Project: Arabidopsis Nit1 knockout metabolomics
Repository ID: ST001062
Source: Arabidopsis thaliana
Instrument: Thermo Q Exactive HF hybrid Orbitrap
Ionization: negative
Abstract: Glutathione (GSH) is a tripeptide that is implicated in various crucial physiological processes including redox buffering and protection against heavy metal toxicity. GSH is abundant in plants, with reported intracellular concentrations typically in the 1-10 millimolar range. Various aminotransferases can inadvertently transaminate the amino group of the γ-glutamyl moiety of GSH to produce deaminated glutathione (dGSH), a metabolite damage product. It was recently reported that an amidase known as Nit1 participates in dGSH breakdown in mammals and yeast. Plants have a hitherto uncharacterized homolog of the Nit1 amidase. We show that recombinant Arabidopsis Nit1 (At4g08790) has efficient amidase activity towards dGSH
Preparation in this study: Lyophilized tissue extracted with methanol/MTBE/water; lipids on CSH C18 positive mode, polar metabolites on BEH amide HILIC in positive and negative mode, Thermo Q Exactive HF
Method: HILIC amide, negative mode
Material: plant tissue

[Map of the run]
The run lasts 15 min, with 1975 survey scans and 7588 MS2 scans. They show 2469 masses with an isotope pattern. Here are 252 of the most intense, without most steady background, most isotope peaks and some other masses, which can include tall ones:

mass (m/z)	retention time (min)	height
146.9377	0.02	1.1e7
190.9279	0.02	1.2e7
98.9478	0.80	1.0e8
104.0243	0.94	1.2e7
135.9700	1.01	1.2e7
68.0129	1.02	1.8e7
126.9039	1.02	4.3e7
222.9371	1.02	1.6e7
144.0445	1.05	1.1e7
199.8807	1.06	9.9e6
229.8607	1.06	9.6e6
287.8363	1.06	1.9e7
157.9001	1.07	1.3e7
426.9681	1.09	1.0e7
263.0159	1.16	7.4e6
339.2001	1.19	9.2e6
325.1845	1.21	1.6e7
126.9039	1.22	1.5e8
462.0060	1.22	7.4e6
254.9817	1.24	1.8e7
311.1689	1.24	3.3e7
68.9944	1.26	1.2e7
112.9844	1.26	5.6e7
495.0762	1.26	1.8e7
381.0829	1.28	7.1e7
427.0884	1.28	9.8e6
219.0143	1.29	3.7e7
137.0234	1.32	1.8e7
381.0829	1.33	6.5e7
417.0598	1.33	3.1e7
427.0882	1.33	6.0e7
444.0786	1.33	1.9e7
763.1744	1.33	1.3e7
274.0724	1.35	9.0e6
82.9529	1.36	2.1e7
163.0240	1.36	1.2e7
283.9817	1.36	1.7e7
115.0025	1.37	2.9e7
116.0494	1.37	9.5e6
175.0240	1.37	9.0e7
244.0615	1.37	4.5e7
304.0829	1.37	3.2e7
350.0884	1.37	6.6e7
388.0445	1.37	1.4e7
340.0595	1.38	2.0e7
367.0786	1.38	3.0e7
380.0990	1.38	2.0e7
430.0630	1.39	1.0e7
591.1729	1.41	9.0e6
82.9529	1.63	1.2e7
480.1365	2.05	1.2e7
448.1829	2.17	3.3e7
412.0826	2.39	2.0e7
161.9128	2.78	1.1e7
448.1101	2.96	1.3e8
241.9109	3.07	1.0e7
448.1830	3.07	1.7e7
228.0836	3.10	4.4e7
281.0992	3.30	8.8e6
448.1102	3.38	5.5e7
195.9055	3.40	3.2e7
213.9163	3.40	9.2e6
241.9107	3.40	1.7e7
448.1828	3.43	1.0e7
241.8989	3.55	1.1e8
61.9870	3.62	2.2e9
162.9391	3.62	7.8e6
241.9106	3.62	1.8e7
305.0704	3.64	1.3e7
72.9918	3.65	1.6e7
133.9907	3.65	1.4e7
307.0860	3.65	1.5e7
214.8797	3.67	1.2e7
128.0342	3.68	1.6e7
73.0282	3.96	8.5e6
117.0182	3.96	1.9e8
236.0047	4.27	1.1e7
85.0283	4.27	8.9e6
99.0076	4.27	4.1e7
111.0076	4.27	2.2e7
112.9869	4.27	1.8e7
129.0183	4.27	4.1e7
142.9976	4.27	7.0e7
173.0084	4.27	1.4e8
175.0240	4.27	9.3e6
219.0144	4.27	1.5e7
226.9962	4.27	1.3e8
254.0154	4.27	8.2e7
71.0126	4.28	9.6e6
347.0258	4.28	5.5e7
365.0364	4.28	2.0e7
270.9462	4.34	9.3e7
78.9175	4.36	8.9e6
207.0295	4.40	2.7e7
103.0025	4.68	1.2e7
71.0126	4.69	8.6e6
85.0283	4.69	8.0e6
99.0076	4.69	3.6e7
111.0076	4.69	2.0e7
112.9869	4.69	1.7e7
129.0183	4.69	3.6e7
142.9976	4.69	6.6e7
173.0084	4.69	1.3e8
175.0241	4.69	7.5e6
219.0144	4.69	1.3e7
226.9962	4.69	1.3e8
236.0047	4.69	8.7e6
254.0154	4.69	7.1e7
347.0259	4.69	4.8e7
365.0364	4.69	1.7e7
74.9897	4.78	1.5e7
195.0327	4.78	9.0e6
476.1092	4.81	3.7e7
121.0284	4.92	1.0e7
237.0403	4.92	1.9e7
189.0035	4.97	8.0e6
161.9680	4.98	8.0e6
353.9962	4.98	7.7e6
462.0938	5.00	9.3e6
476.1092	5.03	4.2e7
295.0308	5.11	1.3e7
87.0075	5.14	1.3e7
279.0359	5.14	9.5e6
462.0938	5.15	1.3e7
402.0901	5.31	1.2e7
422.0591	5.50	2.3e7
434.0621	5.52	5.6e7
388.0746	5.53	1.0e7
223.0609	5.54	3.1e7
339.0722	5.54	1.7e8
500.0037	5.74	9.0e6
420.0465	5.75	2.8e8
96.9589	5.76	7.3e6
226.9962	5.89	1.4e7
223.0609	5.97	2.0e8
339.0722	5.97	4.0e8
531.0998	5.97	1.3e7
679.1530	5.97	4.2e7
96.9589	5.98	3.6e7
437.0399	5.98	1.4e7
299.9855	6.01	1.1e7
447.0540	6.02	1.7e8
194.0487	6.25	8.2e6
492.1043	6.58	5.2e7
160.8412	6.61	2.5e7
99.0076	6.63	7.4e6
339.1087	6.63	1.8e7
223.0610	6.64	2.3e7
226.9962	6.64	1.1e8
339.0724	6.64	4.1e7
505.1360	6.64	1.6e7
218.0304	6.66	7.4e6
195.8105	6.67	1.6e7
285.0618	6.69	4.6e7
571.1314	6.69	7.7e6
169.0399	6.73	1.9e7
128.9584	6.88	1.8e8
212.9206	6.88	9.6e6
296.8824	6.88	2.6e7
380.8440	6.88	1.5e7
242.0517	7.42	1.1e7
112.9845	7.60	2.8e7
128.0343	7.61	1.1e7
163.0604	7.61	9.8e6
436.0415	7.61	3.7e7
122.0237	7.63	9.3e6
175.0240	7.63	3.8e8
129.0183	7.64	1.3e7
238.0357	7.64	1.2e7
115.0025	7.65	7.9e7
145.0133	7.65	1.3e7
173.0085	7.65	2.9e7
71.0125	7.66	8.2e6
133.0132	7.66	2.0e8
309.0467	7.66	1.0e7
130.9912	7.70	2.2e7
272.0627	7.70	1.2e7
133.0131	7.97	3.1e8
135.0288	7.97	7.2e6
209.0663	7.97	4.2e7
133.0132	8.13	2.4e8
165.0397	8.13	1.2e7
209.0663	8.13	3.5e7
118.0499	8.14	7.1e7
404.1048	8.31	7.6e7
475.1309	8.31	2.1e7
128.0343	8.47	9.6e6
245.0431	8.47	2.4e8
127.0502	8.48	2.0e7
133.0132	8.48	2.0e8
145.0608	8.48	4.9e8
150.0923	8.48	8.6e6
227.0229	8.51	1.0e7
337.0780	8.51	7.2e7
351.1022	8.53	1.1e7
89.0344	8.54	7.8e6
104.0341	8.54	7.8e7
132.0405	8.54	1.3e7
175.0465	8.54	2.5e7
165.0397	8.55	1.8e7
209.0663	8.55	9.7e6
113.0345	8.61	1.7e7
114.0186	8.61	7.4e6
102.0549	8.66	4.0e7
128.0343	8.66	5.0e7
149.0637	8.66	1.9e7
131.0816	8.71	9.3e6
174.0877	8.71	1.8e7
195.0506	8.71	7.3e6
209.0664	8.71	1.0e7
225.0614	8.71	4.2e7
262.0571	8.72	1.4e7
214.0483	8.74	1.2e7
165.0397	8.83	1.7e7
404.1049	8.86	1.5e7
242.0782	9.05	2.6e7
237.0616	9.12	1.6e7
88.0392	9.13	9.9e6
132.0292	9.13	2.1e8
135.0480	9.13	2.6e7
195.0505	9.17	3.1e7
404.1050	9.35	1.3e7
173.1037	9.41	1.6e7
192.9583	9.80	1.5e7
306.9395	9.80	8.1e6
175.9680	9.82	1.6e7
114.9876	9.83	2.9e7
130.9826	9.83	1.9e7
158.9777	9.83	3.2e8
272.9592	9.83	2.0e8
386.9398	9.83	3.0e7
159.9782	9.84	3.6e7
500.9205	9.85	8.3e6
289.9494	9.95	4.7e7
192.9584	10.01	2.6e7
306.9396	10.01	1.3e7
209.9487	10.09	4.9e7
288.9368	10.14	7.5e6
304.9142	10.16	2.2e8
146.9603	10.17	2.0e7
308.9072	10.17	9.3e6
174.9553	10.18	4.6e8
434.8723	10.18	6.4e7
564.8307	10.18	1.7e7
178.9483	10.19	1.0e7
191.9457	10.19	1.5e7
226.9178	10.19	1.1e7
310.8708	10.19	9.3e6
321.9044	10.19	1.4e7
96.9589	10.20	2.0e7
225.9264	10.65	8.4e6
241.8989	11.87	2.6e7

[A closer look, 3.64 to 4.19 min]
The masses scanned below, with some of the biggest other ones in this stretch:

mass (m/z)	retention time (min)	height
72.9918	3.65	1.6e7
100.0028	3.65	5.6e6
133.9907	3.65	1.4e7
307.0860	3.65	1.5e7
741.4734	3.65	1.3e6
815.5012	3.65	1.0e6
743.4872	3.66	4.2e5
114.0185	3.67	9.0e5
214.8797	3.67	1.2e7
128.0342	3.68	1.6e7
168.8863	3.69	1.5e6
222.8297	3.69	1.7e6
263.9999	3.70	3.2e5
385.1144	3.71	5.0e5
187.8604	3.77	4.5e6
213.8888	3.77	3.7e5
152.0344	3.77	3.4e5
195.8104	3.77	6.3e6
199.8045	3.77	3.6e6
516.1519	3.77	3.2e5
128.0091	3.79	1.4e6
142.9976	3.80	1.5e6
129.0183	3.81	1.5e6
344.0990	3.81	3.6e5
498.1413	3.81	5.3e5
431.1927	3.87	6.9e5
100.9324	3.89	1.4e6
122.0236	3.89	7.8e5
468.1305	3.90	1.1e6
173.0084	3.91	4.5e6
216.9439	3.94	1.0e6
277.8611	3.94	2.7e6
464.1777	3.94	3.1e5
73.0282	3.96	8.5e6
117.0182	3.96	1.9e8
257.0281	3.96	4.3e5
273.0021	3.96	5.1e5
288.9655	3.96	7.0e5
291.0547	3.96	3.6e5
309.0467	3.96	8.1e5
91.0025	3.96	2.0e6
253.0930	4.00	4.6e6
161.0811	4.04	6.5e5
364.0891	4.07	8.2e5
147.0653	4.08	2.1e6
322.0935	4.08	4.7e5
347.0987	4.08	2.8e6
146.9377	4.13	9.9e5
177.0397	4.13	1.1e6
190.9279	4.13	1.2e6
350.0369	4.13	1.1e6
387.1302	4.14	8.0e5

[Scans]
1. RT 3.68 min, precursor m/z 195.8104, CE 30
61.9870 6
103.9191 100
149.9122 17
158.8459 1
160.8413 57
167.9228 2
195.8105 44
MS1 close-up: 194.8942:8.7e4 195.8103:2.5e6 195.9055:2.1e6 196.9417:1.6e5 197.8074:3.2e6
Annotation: Likely inorganic or metal-containing ion. A better scan would help confirm this. (p = 0.77)

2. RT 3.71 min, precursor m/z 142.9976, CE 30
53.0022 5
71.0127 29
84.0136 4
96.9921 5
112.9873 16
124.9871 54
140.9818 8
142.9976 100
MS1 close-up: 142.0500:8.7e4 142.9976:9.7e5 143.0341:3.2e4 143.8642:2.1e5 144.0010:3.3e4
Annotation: The ion is C5H3O5-. (p = 1.00).
Peak assignments: 53.0022 C3HO- loss of C2H2O4 | 71.0127 C3H3O2- loss of C2O3 | 96.9921 C4HO3- loss of CH2O2 | 112.9873 C4HO4- loss of CH2O | 142.9976 C5H3O5- precursor

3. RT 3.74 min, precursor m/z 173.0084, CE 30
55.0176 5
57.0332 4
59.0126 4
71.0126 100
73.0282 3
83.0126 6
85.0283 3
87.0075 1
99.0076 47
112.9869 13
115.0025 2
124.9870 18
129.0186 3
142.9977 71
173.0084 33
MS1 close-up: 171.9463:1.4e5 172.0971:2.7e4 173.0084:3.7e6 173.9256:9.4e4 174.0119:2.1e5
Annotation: Neutral formula C6H6O6 ([M-H]-); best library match Dehydroascorbic acid, SMILES O=C1OC(C(O)CO)C(=O)C1=O.
Peak assignments: 55.0176 C3H3O- | 57.0332 C3H5O- | 59.0126 C2H3O2- acetate or sugar cross-ring ion | 71.0126 C3H3O2- | 73.0282 C3H5O2- loss of C3O4 | 83.0126 C4H3O2- loss of C2H2O4 | 85.0283 C4H5O2- loss of C2O4 | 87.0075 C3H3O3- loss of C3H2O3 | 99.0076 C4H3O3- loss of C2H2O3 | 112.9869 C4HO4- (*C1OC(=O)C(=O)C1=O) | 115.0025 C4H3O4- loss of C2H2O2 | 129.0186 C5H5O4- loss of CO2 | 142.9977 C5H3O5- loss of CH2O | 173.0084 C6H5O6- precursor

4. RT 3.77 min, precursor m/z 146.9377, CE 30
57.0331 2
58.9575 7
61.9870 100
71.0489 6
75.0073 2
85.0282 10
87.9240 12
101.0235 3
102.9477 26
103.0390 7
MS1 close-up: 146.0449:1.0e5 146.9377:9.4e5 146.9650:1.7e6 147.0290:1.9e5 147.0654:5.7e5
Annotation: Likely inorganic or metal-containing ion. (p = 0.80) The spectrum may be mixed.

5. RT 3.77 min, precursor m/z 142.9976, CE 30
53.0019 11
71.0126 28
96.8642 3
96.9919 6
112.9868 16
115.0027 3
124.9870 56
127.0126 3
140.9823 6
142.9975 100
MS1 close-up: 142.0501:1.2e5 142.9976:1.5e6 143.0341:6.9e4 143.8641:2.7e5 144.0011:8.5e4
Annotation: The ion is C5H3O5-. (p = 1.00).
Peak assignments: 53.0019 C3HO- loss of C2H2O4 | 71.0126 C3H3O2- loss of C2O3 | 96.9919 C4HO3- loss of CH2O2 | 112.9868 C4HO4- loss of CH2O | 115.0027 C4H3O4- loss of CO | 142.9975 C5H3O5- precursor

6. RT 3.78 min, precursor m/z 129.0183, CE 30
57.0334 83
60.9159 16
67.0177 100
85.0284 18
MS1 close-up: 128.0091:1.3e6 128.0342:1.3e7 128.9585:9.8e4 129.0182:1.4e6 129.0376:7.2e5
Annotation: The ion is C5H5O4-. (p = 1.00).
Peak assignments: 57.0334 C3H5O- loss of C2O3 | 67.0177 C4H3O- loss of CH2O3 | 85.0284 C4H5O2- loss of CO2

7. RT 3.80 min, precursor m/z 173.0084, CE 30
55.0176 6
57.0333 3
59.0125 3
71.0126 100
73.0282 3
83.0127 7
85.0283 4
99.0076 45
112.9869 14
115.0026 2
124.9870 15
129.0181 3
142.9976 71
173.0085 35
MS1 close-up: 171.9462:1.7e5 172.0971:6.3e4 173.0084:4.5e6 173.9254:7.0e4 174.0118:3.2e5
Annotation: Level 2: Dehydroascorbic acid | C6H6O6 | [M-H]- | O=C1OC(C(O)CO)C(=O)C1=O.
Peak assignments: 55.0176 C3H3O- | 57.0333 C3H5O- | 59.0125 C2H3O2- acetate or sugar cross-ring ion | 71.0126 C3H3O2- | 73.0282 C3H5O2- loss of C3O4 | 83.0127 C4H3O2- loss of C2H2O4 | 85.0283 C4H5O2- loss of C2O4 | 99.0076 C4H3O3- loss of C2H2O3 | 112.9869 C4HO4- (*C1OC(=O)C(=O)C1=O) | 115.0026 C4H3O4- loss of C2H2O2 | 129.0181 C5H5O4- loss of CO2 | 142.9976 C5H3O5- loss of CH2O | 173.0085 C6H5O6- precursor

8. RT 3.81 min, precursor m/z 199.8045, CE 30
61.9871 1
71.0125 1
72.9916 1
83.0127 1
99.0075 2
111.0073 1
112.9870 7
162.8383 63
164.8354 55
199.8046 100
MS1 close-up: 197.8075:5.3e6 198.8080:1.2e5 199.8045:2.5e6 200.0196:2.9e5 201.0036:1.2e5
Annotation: Likely inorganic or metal-containing ion. (p = 0.80)

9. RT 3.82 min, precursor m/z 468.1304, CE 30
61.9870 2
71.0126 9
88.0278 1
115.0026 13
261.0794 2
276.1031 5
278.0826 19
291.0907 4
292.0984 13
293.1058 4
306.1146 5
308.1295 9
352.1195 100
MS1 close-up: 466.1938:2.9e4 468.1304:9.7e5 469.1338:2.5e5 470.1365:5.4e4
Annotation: Ranked ion formulas (unconfirmed): C21H26NO9S-, score 0.10.

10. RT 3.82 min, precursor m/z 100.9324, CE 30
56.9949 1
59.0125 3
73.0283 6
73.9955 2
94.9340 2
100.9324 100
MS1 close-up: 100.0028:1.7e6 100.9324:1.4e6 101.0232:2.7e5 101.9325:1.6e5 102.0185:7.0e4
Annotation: Unknown.

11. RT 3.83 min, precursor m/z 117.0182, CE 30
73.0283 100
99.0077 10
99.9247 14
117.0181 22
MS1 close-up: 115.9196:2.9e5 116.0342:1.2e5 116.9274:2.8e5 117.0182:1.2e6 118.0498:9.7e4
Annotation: The ion is C4H5O4-. (p = 1.00).
Peak assignments: 73.0283 C3H5O2- loss of CO2 | 99.0077 C4H3O3- loss of H2O | 117.0181 C4H5O4- precursor

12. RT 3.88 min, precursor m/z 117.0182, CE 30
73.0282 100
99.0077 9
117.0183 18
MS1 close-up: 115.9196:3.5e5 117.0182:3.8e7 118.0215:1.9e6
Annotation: The ion is C4H5O4-. (p = 1.00).
Peak assignments: 73.0282 C3H5O2- loss of CO2 | 99.0077 C4H3O3- loss of H2O | 117.0183 C4H5O4- precursor

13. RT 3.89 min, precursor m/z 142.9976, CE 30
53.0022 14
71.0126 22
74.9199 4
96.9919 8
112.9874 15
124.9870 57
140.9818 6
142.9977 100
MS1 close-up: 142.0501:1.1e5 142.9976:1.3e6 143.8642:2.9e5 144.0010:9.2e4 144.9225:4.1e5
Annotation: The ion is C5H3O5-. (p = 0.91).
Peak assignments: 53.0022 C3HO- loss of C2H2O4 | 71.0126 C3H3O2- loss of C2O3 | 96.9919 C4HO3- loss of CH2O2 | 112.9874 C4HO4- loss of CH2O | 142.9977 C5H3O5- precursor

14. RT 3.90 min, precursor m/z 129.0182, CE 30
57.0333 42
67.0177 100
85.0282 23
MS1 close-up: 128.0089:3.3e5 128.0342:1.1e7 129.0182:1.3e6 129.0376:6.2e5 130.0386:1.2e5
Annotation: The ion is C5H5O4-. (p = 1.00).
Peak assignments: 57.0333 C3H5O- loss of C2O3 | 67.0177 C4H3O- loss of CH2O3 | 85.0282 C4H5O2- loss of CO2

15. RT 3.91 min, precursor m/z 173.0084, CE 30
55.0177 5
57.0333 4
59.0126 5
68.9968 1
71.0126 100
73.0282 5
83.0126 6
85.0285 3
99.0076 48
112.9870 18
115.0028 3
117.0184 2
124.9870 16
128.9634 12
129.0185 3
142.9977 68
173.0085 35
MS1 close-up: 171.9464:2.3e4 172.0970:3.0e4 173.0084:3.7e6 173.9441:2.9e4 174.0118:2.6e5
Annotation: Dehydroascorbic acid, C6H6O6, [M-H]-, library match (level 2). SMILES O=C1OC(C(O)CO)C(=O)C1=O.
Peak assignments: 55.0177 C3H3O- | 57.0333 C3H5O- | 59.0126 C2H3O2- acetate or sugar cross-ring ion | 68.9968 C3HO2- | 71.0126 C3H3O2- | 73.0282 C3H5O2- loss of C3O4 | 83.0126 C4H3O2- loss of C2H2O4 | 85.0285 C4H5O2- loss of C2O4 | 99.0076 C4H3O3- loss of C2H2O3 | 112.9870 C4HO4- (*C1OC(=O)C(=O)C1=O) | 115.0028 C4H3O4- loss of C2H2O2 | 129.0185 C5H5O4- loss of CO2 | 142.9977 C5H3O5- loss of CH2O | 173.0085 C6H5O6- precursor

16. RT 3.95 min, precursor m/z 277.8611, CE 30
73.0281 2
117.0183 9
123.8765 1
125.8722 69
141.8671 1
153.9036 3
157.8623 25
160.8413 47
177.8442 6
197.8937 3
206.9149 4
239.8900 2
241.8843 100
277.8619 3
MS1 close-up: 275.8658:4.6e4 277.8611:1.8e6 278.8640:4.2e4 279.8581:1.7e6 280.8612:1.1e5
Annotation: Likely inorganic or metal-containing ion. (p = 0.80)

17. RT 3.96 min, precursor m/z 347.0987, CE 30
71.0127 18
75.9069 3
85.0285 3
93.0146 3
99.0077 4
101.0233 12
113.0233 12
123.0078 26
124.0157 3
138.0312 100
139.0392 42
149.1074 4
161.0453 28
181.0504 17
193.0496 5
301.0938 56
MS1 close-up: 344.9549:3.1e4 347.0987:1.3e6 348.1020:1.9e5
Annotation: The ion is C14H19O10-. (p = 1.00).
Peak assignments: 71.0127 C3H3O2- | 101.0233 C4H5O3- | 113.0233 C5H5O3- | 138.0312 C7H6O3-• | 139.0392 C7H7O3- | 161.0453 C6H9O5- | 181.0504 C9H9O4- | 193.0496 C10H9O4-

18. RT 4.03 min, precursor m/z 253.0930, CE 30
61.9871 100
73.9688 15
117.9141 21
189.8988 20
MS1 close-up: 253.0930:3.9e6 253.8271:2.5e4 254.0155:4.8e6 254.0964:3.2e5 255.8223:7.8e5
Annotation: Best ion formula, uncertain: C9H17O8-. A better scan would help confirm this. Some main peaks are unassigned, so the spectrum may be mixed.

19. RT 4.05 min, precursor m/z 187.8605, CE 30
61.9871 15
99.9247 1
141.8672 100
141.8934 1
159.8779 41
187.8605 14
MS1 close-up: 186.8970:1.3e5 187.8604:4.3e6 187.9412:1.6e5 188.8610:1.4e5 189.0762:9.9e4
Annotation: Likely inorganic or metal-containing ion. (p = 0.80)

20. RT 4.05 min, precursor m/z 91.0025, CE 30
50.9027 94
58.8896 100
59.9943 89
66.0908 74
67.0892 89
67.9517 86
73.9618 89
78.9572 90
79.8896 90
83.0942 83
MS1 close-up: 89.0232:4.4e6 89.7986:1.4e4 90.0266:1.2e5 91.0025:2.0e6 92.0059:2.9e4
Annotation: Likely inorganic or metal-containing ion. (p = 0.65)

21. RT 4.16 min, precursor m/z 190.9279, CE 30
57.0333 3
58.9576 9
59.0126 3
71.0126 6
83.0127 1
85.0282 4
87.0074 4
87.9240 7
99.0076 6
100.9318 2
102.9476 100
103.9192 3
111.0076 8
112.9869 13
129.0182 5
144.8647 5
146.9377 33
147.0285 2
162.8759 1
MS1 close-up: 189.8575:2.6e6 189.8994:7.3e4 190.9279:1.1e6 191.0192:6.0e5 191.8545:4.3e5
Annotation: Likely inorganic or metal-containing ion. (p = 0.80)

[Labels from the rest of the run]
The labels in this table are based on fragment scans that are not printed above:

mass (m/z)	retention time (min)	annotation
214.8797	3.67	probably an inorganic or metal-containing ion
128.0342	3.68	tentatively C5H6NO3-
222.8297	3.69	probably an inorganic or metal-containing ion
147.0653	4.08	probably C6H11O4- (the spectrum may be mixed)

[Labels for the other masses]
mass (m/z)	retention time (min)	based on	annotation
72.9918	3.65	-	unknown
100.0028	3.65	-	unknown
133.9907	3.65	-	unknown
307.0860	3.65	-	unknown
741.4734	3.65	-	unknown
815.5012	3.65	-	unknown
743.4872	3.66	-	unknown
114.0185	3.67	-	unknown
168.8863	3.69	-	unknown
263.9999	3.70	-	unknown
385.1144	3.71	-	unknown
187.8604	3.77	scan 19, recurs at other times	probably an inorganic or metal-containing ion (perhaps background, or a peak's tail)
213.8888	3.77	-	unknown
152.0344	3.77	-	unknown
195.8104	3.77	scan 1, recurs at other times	probably an inorganic or metal-containing ion (perhaps background, or a peak's tail)
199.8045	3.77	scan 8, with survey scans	probably an isotope peak of 197.8075
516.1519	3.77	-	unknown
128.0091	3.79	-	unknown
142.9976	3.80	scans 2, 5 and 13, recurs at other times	C5H3O5- (perhaps background, or a peak's tail)
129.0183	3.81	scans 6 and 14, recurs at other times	C5H5O4- (perhaps background, or a peak's tail)
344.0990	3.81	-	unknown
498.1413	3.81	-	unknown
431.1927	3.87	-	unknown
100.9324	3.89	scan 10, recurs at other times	unknown (perhaps background, or a peak's tail)
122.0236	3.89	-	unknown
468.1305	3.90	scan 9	unknown
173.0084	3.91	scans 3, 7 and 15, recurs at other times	putatively Dehydroascorbic acid, C6H6O6 [M-H]- (perhaps background, or a peak's tail)
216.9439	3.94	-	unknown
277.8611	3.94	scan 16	probably an inorganic or metal-containing ion
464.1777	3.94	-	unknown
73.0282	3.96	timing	probably an in-source fragment of the molecule that gives 117.0182 (C4H5O4-)
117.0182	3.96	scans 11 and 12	C4H5O4-
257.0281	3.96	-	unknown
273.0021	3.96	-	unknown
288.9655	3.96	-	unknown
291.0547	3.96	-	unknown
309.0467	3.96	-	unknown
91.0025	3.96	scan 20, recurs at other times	probably an inorganic or metal-containing ion (perhaps background, or a peak's tail)
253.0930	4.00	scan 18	tentatively C9H17O8- (the spectrum may be mixed)
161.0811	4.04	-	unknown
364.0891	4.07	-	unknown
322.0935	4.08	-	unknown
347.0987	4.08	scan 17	C14H19O10-
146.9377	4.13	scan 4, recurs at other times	probably an inorganic or metal-containing ion (perhaps background, or a peak's tail)
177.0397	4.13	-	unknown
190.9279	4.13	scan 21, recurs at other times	probably an inorganic or metal-containing ion (perhaps background, or a peak's tail)
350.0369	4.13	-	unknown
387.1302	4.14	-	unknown